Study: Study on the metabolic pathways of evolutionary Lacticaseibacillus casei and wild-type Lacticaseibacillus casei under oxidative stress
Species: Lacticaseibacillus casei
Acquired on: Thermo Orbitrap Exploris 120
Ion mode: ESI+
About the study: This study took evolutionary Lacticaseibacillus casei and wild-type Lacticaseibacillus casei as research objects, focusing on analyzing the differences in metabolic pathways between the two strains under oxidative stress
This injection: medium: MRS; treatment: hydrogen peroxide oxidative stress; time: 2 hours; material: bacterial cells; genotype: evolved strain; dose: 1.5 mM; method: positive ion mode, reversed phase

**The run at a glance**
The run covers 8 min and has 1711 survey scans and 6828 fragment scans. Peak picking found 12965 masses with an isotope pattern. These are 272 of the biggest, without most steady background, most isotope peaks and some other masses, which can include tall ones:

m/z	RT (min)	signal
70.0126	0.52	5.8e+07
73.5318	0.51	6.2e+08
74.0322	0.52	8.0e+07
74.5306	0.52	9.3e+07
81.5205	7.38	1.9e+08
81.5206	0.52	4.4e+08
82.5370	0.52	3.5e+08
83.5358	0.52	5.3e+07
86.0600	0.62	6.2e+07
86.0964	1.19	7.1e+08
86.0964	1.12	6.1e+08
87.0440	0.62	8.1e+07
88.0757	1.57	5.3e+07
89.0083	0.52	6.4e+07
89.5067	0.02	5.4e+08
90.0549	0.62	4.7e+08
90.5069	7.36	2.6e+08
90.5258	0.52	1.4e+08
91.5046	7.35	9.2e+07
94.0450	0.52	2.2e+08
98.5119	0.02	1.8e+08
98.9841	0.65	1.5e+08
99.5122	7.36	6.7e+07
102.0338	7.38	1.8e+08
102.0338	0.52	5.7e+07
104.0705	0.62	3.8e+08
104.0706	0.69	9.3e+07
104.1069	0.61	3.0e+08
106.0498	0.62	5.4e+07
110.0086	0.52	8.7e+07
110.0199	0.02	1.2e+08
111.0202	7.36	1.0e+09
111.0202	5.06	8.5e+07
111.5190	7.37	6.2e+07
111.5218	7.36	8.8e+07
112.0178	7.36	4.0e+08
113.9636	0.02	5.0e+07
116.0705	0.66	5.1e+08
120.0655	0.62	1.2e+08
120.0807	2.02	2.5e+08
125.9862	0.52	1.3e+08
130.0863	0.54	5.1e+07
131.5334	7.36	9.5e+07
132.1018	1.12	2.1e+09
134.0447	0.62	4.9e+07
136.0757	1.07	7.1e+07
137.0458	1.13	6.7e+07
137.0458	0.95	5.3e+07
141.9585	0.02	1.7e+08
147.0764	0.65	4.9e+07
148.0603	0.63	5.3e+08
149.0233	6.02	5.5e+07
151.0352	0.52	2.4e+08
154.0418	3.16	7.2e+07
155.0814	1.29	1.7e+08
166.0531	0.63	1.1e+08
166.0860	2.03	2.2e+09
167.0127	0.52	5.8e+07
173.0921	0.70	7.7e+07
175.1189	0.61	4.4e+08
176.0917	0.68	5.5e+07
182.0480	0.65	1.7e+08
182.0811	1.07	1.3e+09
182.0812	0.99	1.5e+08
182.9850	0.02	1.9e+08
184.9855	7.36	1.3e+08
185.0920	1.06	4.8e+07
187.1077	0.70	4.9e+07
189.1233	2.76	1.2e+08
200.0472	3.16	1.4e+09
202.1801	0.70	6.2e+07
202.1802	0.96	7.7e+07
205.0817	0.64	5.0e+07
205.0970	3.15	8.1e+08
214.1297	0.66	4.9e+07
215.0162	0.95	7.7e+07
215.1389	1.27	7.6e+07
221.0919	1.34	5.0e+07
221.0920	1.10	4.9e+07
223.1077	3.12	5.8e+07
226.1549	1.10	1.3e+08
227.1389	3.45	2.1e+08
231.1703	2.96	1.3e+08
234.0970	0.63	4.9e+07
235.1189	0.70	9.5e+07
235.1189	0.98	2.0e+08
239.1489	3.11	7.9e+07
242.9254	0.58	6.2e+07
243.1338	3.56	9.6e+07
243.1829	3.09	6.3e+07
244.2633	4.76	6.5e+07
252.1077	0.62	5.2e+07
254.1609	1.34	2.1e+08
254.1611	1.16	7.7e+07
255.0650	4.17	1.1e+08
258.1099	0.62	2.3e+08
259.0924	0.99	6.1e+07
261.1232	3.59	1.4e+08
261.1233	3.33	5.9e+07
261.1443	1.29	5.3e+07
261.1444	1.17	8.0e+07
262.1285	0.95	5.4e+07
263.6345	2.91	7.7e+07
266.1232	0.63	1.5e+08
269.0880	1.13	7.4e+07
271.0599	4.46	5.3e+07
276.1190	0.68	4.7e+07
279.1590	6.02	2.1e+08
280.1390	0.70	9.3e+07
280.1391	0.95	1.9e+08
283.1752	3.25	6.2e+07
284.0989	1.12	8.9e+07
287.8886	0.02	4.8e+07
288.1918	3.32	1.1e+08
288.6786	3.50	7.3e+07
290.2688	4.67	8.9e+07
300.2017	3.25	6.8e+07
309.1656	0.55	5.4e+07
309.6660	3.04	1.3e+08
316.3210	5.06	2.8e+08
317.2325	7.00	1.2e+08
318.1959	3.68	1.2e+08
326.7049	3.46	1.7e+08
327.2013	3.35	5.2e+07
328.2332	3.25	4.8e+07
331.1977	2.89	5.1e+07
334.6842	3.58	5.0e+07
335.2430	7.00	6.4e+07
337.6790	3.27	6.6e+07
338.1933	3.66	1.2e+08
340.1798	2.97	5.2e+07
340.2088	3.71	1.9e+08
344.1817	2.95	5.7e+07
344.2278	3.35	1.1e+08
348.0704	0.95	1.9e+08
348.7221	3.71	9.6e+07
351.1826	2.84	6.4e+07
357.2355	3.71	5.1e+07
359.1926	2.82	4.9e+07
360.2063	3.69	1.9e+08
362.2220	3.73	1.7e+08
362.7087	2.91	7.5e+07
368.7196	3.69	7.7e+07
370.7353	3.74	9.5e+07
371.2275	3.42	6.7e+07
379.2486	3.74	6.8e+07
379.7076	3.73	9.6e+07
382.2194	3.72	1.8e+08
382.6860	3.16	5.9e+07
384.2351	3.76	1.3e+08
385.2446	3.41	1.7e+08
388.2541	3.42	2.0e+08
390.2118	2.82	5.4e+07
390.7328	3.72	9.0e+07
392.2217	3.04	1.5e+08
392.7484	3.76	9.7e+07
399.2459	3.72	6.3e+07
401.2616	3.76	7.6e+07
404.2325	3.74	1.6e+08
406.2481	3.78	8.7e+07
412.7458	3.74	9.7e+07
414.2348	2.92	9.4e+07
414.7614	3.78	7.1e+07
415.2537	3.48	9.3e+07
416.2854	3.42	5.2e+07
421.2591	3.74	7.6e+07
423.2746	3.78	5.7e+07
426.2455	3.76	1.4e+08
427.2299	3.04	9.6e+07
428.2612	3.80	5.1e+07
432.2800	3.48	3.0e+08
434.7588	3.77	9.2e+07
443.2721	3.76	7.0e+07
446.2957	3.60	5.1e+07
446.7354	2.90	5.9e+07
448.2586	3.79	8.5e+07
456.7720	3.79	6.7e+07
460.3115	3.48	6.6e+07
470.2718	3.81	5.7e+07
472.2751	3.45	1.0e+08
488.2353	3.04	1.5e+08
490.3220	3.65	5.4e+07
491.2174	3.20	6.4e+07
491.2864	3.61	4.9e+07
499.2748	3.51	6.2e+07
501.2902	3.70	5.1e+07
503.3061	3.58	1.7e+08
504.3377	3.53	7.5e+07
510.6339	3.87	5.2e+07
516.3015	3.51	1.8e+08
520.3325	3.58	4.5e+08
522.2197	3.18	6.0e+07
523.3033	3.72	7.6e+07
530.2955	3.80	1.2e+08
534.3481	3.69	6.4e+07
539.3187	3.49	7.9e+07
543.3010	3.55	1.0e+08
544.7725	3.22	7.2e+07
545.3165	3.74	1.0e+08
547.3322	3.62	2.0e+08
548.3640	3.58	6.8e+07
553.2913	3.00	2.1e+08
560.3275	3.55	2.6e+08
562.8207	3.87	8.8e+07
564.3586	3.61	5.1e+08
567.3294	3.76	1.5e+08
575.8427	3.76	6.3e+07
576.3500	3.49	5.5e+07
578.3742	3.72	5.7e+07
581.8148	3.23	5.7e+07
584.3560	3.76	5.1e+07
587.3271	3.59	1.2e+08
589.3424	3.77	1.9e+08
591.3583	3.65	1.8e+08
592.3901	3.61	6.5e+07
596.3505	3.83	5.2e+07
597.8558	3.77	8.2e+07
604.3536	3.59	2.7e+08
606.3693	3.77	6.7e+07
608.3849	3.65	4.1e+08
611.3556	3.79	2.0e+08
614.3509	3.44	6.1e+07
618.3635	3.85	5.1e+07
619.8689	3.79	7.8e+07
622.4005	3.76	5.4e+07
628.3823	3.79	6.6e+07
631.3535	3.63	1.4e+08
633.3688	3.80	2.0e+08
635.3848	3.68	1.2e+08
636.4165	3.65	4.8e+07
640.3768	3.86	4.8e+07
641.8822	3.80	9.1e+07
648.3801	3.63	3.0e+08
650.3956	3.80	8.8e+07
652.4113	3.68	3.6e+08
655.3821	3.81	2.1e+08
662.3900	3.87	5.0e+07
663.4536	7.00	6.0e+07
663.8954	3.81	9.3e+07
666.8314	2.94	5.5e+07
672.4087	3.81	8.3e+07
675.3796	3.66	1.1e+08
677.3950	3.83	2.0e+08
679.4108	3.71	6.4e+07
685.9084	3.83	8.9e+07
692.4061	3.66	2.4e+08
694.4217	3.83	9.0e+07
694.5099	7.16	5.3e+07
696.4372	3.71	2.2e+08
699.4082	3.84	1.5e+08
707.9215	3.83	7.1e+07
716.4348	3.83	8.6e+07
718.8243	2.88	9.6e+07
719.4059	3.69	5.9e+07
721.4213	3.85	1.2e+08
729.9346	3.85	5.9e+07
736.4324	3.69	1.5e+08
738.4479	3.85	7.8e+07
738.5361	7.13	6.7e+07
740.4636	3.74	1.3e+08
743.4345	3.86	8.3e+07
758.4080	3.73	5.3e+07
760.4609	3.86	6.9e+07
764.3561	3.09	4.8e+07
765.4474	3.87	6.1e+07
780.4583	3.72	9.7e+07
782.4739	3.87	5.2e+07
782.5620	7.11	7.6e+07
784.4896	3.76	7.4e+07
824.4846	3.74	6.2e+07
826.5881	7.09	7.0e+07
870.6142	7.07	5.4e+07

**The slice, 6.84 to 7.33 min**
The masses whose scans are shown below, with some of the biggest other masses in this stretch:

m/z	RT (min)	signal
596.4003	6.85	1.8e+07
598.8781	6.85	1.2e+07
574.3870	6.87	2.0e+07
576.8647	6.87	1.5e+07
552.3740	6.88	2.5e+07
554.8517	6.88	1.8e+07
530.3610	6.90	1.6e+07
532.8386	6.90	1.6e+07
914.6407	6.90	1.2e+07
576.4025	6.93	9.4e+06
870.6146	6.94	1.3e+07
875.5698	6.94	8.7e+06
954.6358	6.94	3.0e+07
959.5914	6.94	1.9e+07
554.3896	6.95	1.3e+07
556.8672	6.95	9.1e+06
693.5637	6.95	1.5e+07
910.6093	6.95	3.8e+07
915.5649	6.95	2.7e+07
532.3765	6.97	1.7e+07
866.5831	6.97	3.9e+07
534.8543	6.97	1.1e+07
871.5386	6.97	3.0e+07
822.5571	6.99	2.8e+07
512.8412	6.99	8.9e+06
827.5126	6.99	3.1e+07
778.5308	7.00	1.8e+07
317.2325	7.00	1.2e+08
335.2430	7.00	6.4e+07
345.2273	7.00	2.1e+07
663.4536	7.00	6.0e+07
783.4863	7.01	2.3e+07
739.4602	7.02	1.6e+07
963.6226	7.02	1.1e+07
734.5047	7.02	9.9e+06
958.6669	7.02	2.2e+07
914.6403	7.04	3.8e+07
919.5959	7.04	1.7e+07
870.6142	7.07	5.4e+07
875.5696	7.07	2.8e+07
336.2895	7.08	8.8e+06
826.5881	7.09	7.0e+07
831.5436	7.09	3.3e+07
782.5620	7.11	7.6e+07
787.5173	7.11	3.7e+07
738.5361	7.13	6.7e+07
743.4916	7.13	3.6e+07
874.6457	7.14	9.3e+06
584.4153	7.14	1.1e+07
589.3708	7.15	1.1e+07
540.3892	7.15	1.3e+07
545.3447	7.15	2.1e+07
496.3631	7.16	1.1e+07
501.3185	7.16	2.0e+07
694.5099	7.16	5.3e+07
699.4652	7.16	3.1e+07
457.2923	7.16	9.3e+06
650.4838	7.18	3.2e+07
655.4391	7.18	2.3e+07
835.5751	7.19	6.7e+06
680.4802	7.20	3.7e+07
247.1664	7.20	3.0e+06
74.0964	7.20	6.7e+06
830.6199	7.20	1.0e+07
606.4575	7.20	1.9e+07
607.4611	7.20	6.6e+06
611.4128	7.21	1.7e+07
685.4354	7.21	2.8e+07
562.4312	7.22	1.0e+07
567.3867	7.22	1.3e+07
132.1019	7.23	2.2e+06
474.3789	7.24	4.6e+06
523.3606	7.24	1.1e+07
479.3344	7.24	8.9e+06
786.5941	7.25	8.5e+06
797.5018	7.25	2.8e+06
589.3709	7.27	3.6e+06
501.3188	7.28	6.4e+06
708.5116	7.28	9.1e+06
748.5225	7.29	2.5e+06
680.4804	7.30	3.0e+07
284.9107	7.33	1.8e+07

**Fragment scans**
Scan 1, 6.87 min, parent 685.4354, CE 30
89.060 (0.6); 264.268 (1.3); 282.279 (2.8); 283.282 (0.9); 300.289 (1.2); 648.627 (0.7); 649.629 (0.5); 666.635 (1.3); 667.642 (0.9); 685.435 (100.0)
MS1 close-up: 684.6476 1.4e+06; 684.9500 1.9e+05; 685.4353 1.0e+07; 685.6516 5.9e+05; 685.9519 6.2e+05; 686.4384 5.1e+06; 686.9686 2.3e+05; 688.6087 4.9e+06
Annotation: The ion is C42H63NaO4P+. This ion alone may not settle the call.

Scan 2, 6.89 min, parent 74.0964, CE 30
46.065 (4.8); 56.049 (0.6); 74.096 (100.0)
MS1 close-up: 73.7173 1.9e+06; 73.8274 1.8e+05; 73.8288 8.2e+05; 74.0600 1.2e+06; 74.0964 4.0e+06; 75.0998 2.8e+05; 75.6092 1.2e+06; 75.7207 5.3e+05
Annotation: The ion is C4H12N+. Class: Organonitrogen compounds. The spectrum may be mixed.
Peak formulas, by exact mass: 46.065: C2H8N+ (loss of C2H4) | 74.096: C4H12N+ (precursor)

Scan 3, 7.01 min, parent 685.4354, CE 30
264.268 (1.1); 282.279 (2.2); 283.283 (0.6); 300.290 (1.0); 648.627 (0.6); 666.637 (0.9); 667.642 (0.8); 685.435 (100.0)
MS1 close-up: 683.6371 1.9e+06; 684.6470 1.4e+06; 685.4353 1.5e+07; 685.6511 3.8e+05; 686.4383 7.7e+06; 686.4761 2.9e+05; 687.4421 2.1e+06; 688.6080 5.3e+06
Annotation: The ion is C42H63NaO4P+. This ion alone may not settle the call.

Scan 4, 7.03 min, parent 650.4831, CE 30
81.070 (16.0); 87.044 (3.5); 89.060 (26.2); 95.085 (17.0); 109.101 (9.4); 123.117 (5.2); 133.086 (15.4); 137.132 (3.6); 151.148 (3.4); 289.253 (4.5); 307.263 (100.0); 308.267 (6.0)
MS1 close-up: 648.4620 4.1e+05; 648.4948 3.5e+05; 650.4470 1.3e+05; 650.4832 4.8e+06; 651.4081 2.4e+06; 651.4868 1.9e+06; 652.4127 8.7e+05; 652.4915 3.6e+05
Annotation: C34H68NO10+; most likely C34H64O10 as [M+NH4]+. No structure assigned. Class: Fatty Acyls.
Peak formulas, by exact mass: 81.070: C6H9+ | 95.085: C7H11+ | 109.101: C8H13+ | 123.117: C9H15+ | 289.253: C20H33O+ | 307.263: C20H35O2+
Ranked candidates for C34H64O10 [M+NH4]+: 0.19 CCCCCC=CCC=CCCCCCCCC(=O)OCCOCCOCCOCCOCCOCCOCCOCCO (in silico) | 0.81 none of these

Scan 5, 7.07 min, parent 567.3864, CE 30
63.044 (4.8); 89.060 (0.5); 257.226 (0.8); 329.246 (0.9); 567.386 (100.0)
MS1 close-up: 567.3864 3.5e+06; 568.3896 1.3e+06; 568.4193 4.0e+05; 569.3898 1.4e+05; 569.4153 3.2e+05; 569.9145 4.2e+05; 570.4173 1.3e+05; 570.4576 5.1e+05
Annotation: Tentatively CCCCCC=CCC=CCCCCCCCC(=O)OCCOCCOCCOCCOCCOCCO or a related isomer (C30H56O8, [M+Na]+). Class: Fatty Acyls. This ion alone may not settle the call.
Peak formulas, by exact mass: 63.044: C2H7O2+ | 257.226: C19H29+ | 329.246: C20H34NaO2+ | 567.386: C30H56NaO8+ (precursor)

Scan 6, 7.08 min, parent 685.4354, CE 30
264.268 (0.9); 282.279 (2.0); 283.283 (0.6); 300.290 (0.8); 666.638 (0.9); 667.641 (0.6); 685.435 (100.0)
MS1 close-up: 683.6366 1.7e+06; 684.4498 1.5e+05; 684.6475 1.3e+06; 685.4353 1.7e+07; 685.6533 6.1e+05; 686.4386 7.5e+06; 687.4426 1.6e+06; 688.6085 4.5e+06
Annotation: The ion is C42H63NaO4P+. This ion alone may not settle the call.

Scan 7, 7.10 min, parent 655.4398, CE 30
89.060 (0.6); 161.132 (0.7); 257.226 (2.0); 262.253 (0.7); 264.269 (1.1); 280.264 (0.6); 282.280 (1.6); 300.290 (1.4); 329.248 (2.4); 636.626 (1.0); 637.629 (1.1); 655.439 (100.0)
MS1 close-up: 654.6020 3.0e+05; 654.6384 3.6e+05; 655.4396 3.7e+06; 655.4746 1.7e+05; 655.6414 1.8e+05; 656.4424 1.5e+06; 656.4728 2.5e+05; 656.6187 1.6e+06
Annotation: Comes out with scan 4, and together they fit one molecule, C34H64O10, as [M+NH4]+ there and [M+Na]+ here. That would make the ion C34H64NaO10+.

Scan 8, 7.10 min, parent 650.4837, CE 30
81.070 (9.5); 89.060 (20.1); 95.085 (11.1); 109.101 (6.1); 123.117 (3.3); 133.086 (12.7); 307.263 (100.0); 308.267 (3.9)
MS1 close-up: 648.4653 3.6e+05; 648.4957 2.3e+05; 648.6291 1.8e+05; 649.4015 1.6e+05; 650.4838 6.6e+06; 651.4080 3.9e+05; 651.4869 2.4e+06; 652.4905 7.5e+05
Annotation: C34H68NO10+; most likely C34H64O10 as [M+NH4]+. No structure assigned. Class: Fatty Acyls.
Peak formulas, by exact mass: 81.070: C6H9+ | 95.085: C7H11+ | 109.101: C8H13+ | 307.263: C20H35O2+
Ranked candidates for C34H64O10 [M+NH4]+: 0.19 CCCCCC=CCC=CCCCCCCCC(=O)OCCOCCOCCOCCOCCOCCOCCOCCO (in silico) | 0.81 none of these

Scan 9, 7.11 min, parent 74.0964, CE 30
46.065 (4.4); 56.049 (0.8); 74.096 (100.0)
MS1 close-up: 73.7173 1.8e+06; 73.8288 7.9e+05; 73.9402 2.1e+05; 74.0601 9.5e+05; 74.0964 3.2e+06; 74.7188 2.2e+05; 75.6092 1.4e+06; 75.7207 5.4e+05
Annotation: The ion is C4H12N+. Class: Organonitrogen compounds. The spectrum may be mixed.
Peak formulas, by exact mass: 46.065: C2H8N+ (loss of C2H4) | 74.096: C4H12N+ (precursor)

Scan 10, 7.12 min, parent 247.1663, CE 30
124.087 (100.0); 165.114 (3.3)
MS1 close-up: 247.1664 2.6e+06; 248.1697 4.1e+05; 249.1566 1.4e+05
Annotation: Ion formula probably C12H19N6+.
Peak formulas, by exact mass: 124.087: C6H10N3+

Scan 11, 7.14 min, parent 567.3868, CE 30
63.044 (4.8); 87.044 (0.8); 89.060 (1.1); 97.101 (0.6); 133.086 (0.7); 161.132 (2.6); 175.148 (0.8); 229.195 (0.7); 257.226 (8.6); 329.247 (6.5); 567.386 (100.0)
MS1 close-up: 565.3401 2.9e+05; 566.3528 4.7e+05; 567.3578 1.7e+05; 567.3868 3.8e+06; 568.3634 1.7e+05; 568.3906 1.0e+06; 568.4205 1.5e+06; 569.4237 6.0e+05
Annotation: Tentatively CCCCCC=CCC=CCCCCCCCC(=O)OCCOCCOCCOCCOCCOCCO or a related isomer (C30H56O8, [M+Na]+). Class: Fatty Acyls. This ion alone may not settle the call.
Peak formulas, by exact mass: 63.044: C2H7O2+ | 87.044: C4H7O2+ | 97.101: C7H13+ | 161.132: C12H17+ | 175.148: C13H19+ | 229.195: C17H25+ | 257.226: C19H29+ | 567.386: C30H56NaO8+ (precursor)

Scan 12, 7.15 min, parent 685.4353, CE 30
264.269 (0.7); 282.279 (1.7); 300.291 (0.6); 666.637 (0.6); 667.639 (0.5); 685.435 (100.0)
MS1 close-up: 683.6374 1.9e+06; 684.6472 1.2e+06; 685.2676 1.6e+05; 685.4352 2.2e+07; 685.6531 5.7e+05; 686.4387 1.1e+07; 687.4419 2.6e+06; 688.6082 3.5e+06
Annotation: The ion is C42H63NaO4P+. This ion alone may not settle the call.

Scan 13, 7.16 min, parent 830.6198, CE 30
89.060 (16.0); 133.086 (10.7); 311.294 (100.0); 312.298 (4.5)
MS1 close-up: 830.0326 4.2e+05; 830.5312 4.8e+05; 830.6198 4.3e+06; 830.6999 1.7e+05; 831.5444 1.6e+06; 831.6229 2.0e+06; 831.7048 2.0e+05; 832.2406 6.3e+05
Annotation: [M+NH4]+ of C42H84O14; probably CCCCCCCCCCCCCCCCCC(=O)OCCOCCOCCOCCOCCOCCOCCOCCOCCOCCOCCOCCO or a near isomer. Class: Fatty Acyls.
Peak formulas, by exact mass: 89.060: C4H9O2+ | 133.086: C6H13O3+ | 311.294: C20H39O2+

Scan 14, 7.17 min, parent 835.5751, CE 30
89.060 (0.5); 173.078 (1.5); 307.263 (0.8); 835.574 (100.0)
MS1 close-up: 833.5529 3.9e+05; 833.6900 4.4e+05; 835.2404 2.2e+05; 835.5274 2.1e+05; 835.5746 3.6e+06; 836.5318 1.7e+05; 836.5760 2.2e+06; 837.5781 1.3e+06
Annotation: Elutes with scan 13, and the two masses fit one molecule, C42H84O14, as [M+NH4]+ there and [M+Na]+ here. Tentatively CCCCCCCCCCCCCCCCCC(=O)OCCOCCOCCOCCOCCOCCOCCOCCOCCOCCOCCOCCO or a related isomer (C42H84O14, [M+Na]+). Class: Fatty Acyls. This ion alone may not settle the call.
Peak formulas, by exact mass: 89.060: C4H9O2+ | 173.078: C6H14NaO4+ | 307.263: C20H35O2+ | 835.574: C42H84NaO14+ (precursor)

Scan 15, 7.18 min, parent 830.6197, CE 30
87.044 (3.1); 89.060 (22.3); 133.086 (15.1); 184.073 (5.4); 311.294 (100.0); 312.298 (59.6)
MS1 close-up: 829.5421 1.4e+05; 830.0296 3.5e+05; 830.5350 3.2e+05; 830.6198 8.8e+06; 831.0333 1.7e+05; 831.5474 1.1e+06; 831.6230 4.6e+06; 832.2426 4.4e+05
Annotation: [M+NH4]+ of C42H84O14; probably CCCCCCCCCCCCCCCCCC(=O)OCCOCCOCCOCCOCCOCCOCCOCCOCCOCCOCCOCCO or a near isomer. Class: Fatty Acyls.
Peak formulas, by exact mass: 89.060: C4H9O2+ | 133.086: C6H13O3+ | 311.294: C20H39O2+

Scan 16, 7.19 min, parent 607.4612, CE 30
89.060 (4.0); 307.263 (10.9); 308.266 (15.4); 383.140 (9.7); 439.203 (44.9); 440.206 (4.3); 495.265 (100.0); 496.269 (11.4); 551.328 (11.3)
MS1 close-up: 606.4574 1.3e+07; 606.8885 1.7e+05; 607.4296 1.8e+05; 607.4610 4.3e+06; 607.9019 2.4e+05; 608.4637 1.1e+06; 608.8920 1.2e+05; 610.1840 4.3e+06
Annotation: The ion is C32H64NO9+. The selected precursor is its M+1 isotope peak.

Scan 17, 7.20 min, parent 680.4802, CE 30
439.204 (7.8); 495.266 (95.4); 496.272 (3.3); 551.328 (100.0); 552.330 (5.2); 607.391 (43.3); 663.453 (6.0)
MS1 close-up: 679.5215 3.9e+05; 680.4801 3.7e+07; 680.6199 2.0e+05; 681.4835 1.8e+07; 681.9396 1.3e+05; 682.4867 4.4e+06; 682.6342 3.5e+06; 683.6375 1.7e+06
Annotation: [M+NH4]+ of C42H63O4P; best candidate, uncertain: Tris(2,4-di-tert-butylphenyl)phosphate, CC(C)(C)c1ccc(OP(=O)(Oc2ccc(C(C)(C)C)cc2C(C)(C)C)Oc2ccc(C(C)(C)C)cc2C(C)(C)C)c(C(C)(C)C)c1. Class: Organic phosphoric acids and derivatives.
Peak formulas, by exact mass: 439.204: C26H32O4P+ | 495.266: C30H40O4P+ | 551.328: C34H48O4P+ | 607.391: C38H56O4P+ (loss of C4H11N) | 663.453: C42H64O4P+ (loss of NH3)
Ranked candidates for C42H63O4P [M+NH4]+: 0.63 Tris(2,4-di-tert-butylphenyl)phosphate, CC(C)(C)c1ccc(OP(=O)(Oc2ccc(C(C)(C)C)cc2C(C)(C)C)Oc2ccc(C(C)(C)C)cc2C(C)(C)C)c(C(C)(C)C)c1 | 0.37 none of these

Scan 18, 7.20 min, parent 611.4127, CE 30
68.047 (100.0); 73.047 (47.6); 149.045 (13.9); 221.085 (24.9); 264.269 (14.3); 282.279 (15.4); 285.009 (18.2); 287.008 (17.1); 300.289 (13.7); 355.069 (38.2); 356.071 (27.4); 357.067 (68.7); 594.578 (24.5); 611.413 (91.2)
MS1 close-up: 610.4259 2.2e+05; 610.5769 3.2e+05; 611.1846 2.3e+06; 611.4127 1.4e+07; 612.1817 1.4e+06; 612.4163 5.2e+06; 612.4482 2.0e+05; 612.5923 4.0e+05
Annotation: No formula scored well. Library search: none.

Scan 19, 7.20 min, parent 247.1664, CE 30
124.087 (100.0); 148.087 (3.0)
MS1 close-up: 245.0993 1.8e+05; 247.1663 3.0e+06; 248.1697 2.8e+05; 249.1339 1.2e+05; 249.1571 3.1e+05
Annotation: Ion formula probably C12H19N6+.
Peak formulas, by exact mass: 124.087: C6H10N3+

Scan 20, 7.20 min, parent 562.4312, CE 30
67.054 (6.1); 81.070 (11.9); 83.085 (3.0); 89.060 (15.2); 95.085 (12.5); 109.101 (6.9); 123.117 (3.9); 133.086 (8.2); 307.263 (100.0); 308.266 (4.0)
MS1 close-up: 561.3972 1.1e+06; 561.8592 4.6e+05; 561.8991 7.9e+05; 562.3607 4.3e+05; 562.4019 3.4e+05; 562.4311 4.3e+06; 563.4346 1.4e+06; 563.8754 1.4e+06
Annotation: Elutes with scan 5, and the two masses fit one molecule, C30H56O8, as [M+Na]+ there and [M+NH4]+ here. Tentatively CCCCCC=CCC=CCCCCCCCC(=O)OCCOCCOCCOCCOCCOCCO or a related isomer (C30H56O8, [M+NH4]+). Class: Fatty Acyls.
Peak formulas, by exact mass: 67.054: C5H7+ | 81.070: C6H9+ | 95.085: C7H11+ | 109.101: C8H13+ | 307.263: C20H35O2+

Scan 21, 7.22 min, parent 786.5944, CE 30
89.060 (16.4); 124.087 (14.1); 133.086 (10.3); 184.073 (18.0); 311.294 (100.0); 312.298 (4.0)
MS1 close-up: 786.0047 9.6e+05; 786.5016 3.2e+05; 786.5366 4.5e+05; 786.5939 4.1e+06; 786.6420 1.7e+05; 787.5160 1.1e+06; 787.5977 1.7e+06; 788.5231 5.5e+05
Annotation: Tentatively CCCCCCCCCCCCCCCCCC(=O)OCCOCCOCCOCCOCCOCCOCCOCCOCCOCCOCCO or a related isomer (C40H80O13, [M+NH4]+). Class: Fatty Acyls.
Peak formulas, by exact mass: 89.060: C4H9O2+ | 133.086: C6H13O3+ | 311.294: C20H39O2+

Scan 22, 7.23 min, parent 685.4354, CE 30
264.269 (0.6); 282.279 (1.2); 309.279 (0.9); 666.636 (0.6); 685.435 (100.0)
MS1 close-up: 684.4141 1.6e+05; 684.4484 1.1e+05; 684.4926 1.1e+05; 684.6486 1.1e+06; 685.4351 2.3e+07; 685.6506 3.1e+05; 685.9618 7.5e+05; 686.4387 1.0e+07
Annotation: The ion is C42H63NaO4P+. This ion alone may not settle the call.

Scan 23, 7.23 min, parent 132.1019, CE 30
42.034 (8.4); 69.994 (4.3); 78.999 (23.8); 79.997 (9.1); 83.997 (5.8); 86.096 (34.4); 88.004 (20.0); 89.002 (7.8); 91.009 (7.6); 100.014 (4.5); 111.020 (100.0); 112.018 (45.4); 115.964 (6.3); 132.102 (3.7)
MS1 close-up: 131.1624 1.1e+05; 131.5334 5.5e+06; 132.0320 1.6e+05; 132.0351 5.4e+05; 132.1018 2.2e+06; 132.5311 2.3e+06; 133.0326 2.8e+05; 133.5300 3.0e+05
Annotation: The ion is C6H14NO2+. Much of the strong signal is not assigned to this ion. The spectrum may be mixed.

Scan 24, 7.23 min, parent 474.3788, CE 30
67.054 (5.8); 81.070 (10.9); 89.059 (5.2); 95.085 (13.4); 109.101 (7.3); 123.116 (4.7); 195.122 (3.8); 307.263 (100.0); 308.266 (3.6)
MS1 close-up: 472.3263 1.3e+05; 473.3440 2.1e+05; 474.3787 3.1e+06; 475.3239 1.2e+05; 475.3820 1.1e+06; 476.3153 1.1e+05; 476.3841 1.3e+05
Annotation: C26H52NO6+; most likely C26H48O6 as [M+NH4]+. No structure assigned. Much of the strong signal is not assigned to this ion.

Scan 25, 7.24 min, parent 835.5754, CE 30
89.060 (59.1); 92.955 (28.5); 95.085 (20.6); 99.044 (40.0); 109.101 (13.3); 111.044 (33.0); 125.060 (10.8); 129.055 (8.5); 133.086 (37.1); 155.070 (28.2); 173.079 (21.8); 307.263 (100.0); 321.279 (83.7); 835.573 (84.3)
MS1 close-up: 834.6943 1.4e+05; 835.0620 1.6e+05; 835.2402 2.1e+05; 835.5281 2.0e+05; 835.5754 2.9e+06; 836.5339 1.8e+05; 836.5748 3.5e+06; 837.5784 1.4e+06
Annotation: Elutes with scan 13, and together they fit one molecule, C42H84O14, as [M+NH4]+ there and [M+Na]+ here. From this scan alone: By mass alone: 155.070 C8H11O3+, 133.086 C6H13O3+, 129.055 C6H9O3+, 125.060 C7H9O2+, 111.044 C6H7O2+, 109.101 C8H13+, 99.044 C5H7O2+, 95.085 C7H11+, 89.060 C4H9O2+. Possible markers: 133.086 (polyethylene glycol unit), 89.060 (polyethylene glycol unit). No formula scored well. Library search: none.

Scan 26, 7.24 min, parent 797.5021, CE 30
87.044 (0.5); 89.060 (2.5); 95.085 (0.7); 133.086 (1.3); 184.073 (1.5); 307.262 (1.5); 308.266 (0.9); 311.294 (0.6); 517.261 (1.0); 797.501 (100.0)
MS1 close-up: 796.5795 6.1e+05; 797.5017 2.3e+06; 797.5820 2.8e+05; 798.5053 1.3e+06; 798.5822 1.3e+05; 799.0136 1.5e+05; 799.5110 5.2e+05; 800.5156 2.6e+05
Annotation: By mass alone: 133.086 C6H13O3+, 95.085 C7H11+, 89.060 C4H9O2+, 87.044 C4H7O2+. Possible markers: 133.086 (polyethylene glycol unit), 89.060 (polyethylene glycol unit). No formula scored well. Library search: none.

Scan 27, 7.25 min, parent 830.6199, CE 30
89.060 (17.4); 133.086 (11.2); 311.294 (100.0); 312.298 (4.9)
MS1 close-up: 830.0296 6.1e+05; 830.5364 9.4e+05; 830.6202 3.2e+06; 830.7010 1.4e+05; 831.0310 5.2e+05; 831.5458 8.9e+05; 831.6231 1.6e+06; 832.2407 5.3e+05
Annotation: [M+NH4]+ of C42H84O14; probably CCCCCCCCCCCCCCCCCC(=O)OCCOCCOCCOCCOCCOCCOCCOCCOCCOCCOCCOCCO or a near isomer. Class: Fatty Acyls.
Peak formulas, by exact mass: 89.060: C4H9O2+ | 133.086: C6H13O3+ | 311.294: C20H39O2+

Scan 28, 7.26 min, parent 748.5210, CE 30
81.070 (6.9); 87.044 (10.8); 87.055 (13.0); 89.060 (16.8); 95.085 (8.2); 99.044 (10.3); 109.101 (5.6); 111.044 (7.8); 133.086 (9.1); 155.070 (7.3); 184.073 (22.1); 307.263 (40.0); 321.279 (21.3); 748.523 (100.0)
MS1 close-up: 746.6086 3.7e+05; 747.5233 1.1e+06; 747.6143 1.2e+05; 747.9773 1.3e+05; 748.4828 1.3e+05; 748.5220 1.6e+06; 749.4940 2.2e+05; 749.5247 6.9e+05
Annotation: By mass alone: 155.070 C8H11O3+, 133.086 C6H13O3+, 111.044 C6H7O2+, 109.101 C8H13+, 99.044 C5H7O2+, 95.085 C7H11+, 89.060 C4H9O2+, 87.055 C3H7N2O+, 87.044 C4H7O2+, 81.070 C6H9+. Possible markers: 133.086 (polyethylene glycol unit), 89.060 (polyethylene glycol unit). No formula scored well. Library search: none.

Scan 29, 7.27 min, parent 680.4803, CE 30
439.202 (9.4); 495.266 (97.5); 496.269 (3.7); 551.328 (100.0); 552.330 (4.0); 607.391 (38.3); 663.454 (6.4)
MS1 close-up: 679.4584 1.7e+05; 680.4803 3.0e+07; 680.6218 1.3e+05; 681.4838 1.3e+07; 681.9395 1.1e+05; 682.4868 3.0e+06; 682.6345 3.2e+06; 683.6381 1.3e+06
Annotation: [M+NH4]+ of C42H63O4P; best candidate, uncertain: Tris(2,4-di-tert-butylphenyl)phosphate, CC(C)(C)c1ccc(OP(=O)(Oc2ccc(C(C)(C)C)cc2C(C)(C)C)Oc2ccc(C(C)(C)C)cc2C(C)(C)C)c(C(C)(C)C)c1. Class: Organic phosphoric acids and derivatives.
Peak formulas, by exact mass: 439.202: C26H32O4P+ | 495.266: C30H40O4P+ | 551.328: C34H48O4P+ | 607.391: C38H56O4P+ (loss of C4H11N) | 663.454: C42H64O4P+ (loss of NH3)
Ranked candidates for C42H63O4P [M+NH4]+: 0.63 Tris(2,4-di-tert-butylphenyl)phosphate, CC(C)(C)c1ccc(OP(=O)(Oc2ccc(C(C)(C)C)cc2C(C)(C)C)Oc2ccc(C(C)(C)C)cc2C(C)(C)C)c(C(C)(C)C)c1 | 0.37 none of these

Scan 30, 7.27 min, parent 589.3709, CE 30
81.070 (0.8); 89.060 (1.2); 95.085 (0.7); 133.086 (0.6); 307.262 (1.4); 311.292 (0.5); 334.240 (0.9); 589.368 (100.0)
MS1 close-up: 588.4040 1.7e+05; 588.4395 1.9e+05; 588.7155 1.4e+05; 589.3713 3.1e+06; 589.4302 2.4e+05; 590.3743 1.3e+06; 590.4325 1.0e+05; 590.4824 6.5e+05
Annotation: C32H54NaO8+; most likely C32H54O8 as [M+Na]+. No structure assigned. This ion alone may not settle the call.
Peak formulas, by exact mass: 81.070: C6H9+ | 95.085: C7H11+ | 589.368: C32H54NaO8+ (precursor)

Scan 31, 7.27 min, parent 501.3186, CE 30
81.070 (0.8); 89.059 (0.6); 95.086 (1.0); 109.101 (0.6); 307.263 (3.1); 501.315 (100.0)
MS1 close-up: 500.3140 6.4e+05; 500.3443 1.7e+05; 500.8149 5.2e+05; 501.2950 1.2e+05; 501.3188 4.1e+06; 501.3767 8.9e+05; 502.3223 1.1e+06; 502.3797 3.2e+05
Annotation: Candidate ion formulas, none certain: C28H46NaO6+, score 0.65. If right, neutral C28H46O6, [M+Na]+. If C28H46NaO6+: assigned ions: 307.263 C20H35O2+, 109.101 C8H13+, 95.086 C7H11+, 81.070 C6H9+. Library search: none.

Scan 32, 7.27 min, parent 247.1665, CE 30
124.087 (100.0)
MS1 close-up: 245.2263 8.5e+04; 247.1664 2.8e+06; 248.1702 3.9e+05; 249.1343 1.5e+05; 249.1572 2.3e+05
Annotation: Ion formula probably C12H19N6+.
Peak formulas, by exact mass: 124.087: C6H10N3+

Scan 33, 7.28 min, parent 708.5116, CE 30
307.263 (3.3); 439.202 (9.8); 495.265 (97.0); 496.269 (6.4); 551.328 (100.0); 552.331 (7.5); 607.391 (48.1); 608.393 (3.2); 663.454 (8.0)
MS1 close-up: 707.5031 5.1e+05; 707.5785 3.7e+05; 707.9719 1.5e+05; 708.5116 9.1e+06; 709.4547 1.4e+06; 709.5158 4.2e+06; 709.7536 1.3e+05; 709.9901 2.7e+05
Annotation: Candidate ion formulas, none certain: C44H71NO4P+, score 0.43. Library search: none.

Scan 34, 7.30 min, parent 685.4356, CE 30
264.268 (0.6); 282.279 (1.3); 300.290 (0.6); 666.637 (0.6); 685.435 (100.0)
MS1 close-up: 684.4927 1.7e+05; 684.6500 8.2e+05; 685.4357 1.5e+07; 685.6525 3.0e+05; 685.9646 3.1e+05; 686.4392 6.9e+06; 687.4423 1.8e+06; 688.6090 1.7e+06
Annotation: The ion is C42H63NaO4P+. This ion alone may not settle the call.

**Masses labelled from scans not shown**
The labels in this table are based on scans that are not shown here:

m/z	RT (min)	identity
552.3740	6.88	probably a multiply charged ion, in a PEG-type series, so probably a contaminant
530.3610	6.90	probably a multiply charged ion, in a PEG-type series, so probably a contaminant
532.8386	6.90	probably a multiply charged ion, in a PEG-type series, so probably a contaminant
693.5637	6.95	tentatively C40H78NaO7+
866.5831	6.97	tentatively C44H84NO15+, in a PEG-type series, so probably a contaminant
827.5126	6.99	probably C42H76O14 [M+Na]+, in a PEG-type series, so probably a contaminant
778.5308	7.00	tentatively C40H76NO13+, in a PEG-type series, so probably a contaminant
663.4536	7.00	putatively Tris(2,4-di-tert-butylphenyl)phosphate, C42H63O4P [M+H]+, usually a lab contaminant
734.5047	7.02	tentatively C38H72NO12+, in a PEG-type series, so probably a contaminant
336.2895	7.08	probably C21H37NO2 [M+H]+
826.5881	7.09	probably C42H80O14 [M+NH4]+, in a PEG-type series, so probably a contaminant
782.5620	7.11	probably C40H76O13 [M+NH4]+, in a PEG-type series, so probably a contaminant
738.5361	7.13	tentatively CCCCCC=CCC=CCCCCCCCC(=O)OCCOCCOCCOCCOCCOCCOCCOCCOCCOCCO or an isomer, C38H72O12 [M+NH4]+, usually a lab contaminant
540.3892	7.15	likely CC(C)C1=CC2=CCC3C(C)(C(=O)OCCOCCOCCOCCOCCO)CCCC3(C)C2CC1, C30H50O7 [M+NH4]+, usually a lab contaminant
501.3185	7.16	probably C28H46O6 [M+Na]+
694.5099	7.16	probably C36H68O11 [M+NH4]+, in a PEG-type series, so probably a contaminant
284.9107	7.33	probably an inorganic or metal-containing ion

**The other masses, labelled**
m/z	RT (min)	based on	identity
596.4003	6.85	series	likely an ethoxylated polymer, one of a series with steps of C2H4O
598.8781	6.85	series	likely an ethoxylated polymer, one of a series with steps of C2H4O
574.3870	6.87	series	likely an ethoxylated polymer, one of a series with steps of C2H4O
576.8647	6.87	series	likely an ethoxylated polymer, one of a series with steps of C2H4O
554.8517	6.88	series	likely an ethoxylated polymer, one of a series with steps of C2H4O
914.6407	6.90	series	likely an ethoxylated polymer, one of a series with steps of C2H4O
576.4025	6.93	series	likely an ethoxylated polymer, one of a series with steps of C2H4O
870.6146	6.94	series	likely an ethoxylated polymer, one of a series with steps of C2H4O
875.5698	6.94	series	likely an ethoxylated polymer, one of a series with steps of C2H4O
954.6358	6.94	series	likely an ethoxylated polymer, one of a series with steps of C2H4O
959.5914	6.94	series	likely an ethoxylated polymer, one of a series with steps of C2H4O
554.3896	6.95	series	likely an ethoxylated polymer, one of a series with steps of C2H4O
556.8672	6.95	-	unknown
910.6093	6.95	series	likely an ethoxylated polymer, one of a series with steps of C2H4O
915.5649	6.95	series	likely an ethoxylated polymer, one of a series with steps of C2H4O
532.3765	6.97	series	likely an ethoxylated polymer, one of a series with steps of C2H4O
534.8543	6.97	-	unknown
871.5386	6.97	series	likely an ethoxylated polymer, one of a series with steps of C2H4O
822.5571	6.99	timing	probably [M+NH4]+ of the molecule that gives 827.5126 (C42H76O14), in a PEG-type series, so probably a contaminant
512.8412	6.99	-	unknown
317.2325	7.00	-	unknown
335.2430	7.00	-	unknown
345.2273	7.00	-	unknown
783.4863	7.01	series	likely an ethoxylated polymer, one of a series with steps of C2H4O
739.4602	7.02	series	likely an ethoxylated polymer, one of a series with steps of C2H4O
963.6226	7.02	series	likely an ethoxylated polymer, one of a series with steps of C2H4O
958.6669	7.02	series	likely an ethoxylated polymer, one of a series with steps of C2H4O
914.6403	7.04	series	likely an ethoxylated polymer, one of a series with steps of C2H4O
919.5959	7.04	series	likely an ethoxylated polymer, one of a series with steps of C2H4O
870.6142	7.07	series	likely an ethoxylated polymer, one of a series with steps of C2H4O
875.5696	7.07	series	likely an ethoxylated polymer, one of a series with steps of C2H4O
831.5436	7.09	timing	probably [M+Na]+ of the molecule that gives 826.5881 (C42H80O14), in a PEG-type series, so probably a contaminant
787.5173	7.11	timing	probably [M+Na]+ of the molecule that gives 782.5620 (C40H76O13), in a PEG-type series, so probably a contaminant
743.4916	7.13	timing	probably [M+Na]+ of the molecule that gives 738.5361 (C38H72O12), usually a lab contaminant
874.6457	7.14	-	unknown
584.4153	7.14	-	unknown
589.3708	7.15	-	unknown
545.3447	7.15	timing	probably [M+Na]+ of the molecule that gives 540.3892 (C30H50O7), usually a lab contaminant
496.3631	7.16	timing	probably [M+NH4]+ of the molecule that gives 501.3185 (C28H46O6)
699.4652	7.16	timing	probably [M+Na]+ of the molecule that gives 694.5099 (C36H68O11), in a PEG-type series, so probably a contaminant
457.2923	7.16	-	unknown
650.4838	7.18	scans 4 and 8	probably C34H64O10 [M+NH4]+, in a PEG-type series, so probably a contaminant
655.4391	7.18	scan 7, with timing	probably [M+Na]+ of the molecule that gives 650.4838 (C34H64O10), in a PEG-type series, so probably a contaminant
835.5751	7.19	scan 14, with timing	probably [M+Na]+ of the molecule that gives 830.6199 (C42H84O14), usually a lab contaminant
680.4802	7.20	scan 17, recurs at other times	tentatively Tris(2,4-di-tert-butylphenyl)phosphate, C42H63O4P [M+NH4]+, usually a lab contaminant (perhaps background, or a peak's tail)
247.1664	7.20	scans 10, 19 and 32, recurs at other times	tentatively C12H19N6+ (perhaps background, or a peak's tail)
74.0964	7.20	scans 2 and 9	C4H12N+ (the spectrum may be mixed)
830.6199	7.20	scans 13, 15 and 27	likely CCCCCCCCCCCCCCCCCC(=O)OCCOCCOCCOCCOCCOCCOCCOCCOCCOCCOCCOCCO or an isomer, C42H84O14 [M+NH4]+, usually a lab contaminant
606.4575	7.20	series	likely an ethoxylated polymer, one of a series with steps of C2H4O
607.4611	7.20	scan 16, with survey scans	probably an isotope peak of 606.4575
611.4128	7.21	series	likely an ethoxylated polymer, one of a series with steps of C2H4O
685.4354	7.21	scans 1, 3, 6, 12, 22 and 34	probably C42H63NaO4P+
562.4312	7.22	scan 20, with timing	probably [M+NH4]+ of the molecule that gives 567.3867 (tentatively CCCCCC=CCC=CCCCCCCCC(=O)OCCOCCOCCOCCOCCOCCO or an isomer), usually a lab contaminant
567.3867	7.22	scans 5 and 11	tentatively CCCCCC=CCC=CCCCCCCCC(=O)OCCOCCOCCOCCOCCOCCO or an isomer, C30H56O8 [M+Na]+, usually a lab contaminant
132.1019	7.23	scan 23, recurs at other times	probably C6H14NO2+ (the spectrum may be mixed) (perhaps background, or a peak's tail)
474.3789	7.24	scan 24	probably C26H48O6 [M+NH4]+ (the spectrum may be mixed)
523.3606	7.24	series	likely an ethoxylated polymer, one of a series with steps of C2H4O
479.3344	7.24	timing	probably [M+Na]+ of the molecule that gives 474.3789 (C26H48O6)
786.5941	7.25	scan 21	tentatively CCCCCCCCCCCCCCCCCC(=O)OCCOCCOCCOCCOCCOCCOCCOCCOCCOCCOCCO or an isomer, C40H80O13 [M+NH4]+, usually a lab contaminant
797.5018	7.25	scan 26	unknown
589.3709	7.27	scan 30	probably C32H54O8 [M+Na]+
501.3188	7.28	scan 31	unknown
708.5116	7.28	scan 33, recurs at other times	unknown (perhaps background, or a peak's tail)
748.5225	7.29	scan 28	unknown
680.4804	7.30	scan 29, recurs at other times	tentatively Tris(2,4-di-tert-butylphenyl)phosphate, C42H63O4P [M+NH4]+, usually a lab contaminant (perhaps background, or a peak's tail)

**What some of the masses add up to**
- At 6.99 min, 2 masses probably come from one molecule, C42H76O14, in a PEG-type series, so probably a contaminant: 827.5126 [M+Na]+ and 822.5571 [M+NH4]+.
- At 7.09 min, 2 masses probably come from one molecule, C42H80O14, in a PEG-type series, so probably a contaminant: 826.5881 [M+NH4]+ and 831.5436 [M+Na]+.
- At 7.11 min, 2 masses probably come from one molecule, C40H76O13, in a PEG-type series, so probably a contaminant: 782.5620 [M+NH4]+ and 787.5173 [M+Na]+.
- At 7.13 min, 2 masses probably come from one molecule, tentatively CCCCCC=CCC=CCCCCCCCC(=O)OCCOCCOCCOCCOCCOCCOCCOCCOCCOCCO or an isomer (C38H72O12), usually a lab contaminant: 738.5361 [M+NH4]+ and 743.4916 [M+Na]+.
- At 7.15 min, 2 masses probably come from one molecule, likely CC(C)C1=CC2=CCC3C(C)(C(=O)OCCOCCOCCOCCOCCO)CCCC3(C)C2CC1 (C30H50O7), usually a lab contaminant: 540.3892 [M+NH4]+ and 545.3447 [M+Na]+.
- At 7.16 min, 2 masses probably come from one molecule, C36H68O11, in a PEG-type series, so probably a contaminant: 694.5099 [M+NH4]+ and 699.4652 [M+Na]+.
- At 7.16 min, 2 masses probably come from one molecule, C28H46O6: 501.3185 [M+Na]+ and 496.3631 [M+NH4]+.
- At 7.18 min, 2 masses probably come from one molecule, C34H64O10, in a PEG-type series, so probably a contaminant: 650.4838 [M+NH4]+ and 655.4391 [M+Na]+.
- At 7.20 min, 2 masses probably come from one molecule, likely CCCCCCCCCCCCCCCCCC(=O)OCCOCCOCCOCCOCCOCCOCCOCCOCCOCCOCCOCCO or an isomer (C42H84O14), usually a lab contaminant: 830.6199 [M+NH4]+ and 835.5751 [M+Na]+.
- At 7.22 min, 2 masses probably come from one molecule, tentatively CCCCCC=CCC=CCCCCCCCC(=O)OCCOCCOCCOCCOCCOCCO or an isomer (C30H56O8), usually a lab contaminant: 567.3867 [M+Na]+ and 562.4312 [M+NH4]+.
- At 7.24 min, 2 masses probably come from one molecule, C26H48O6: 474.3789 [M+NH4]+ and 479.3344 [M+Na]+.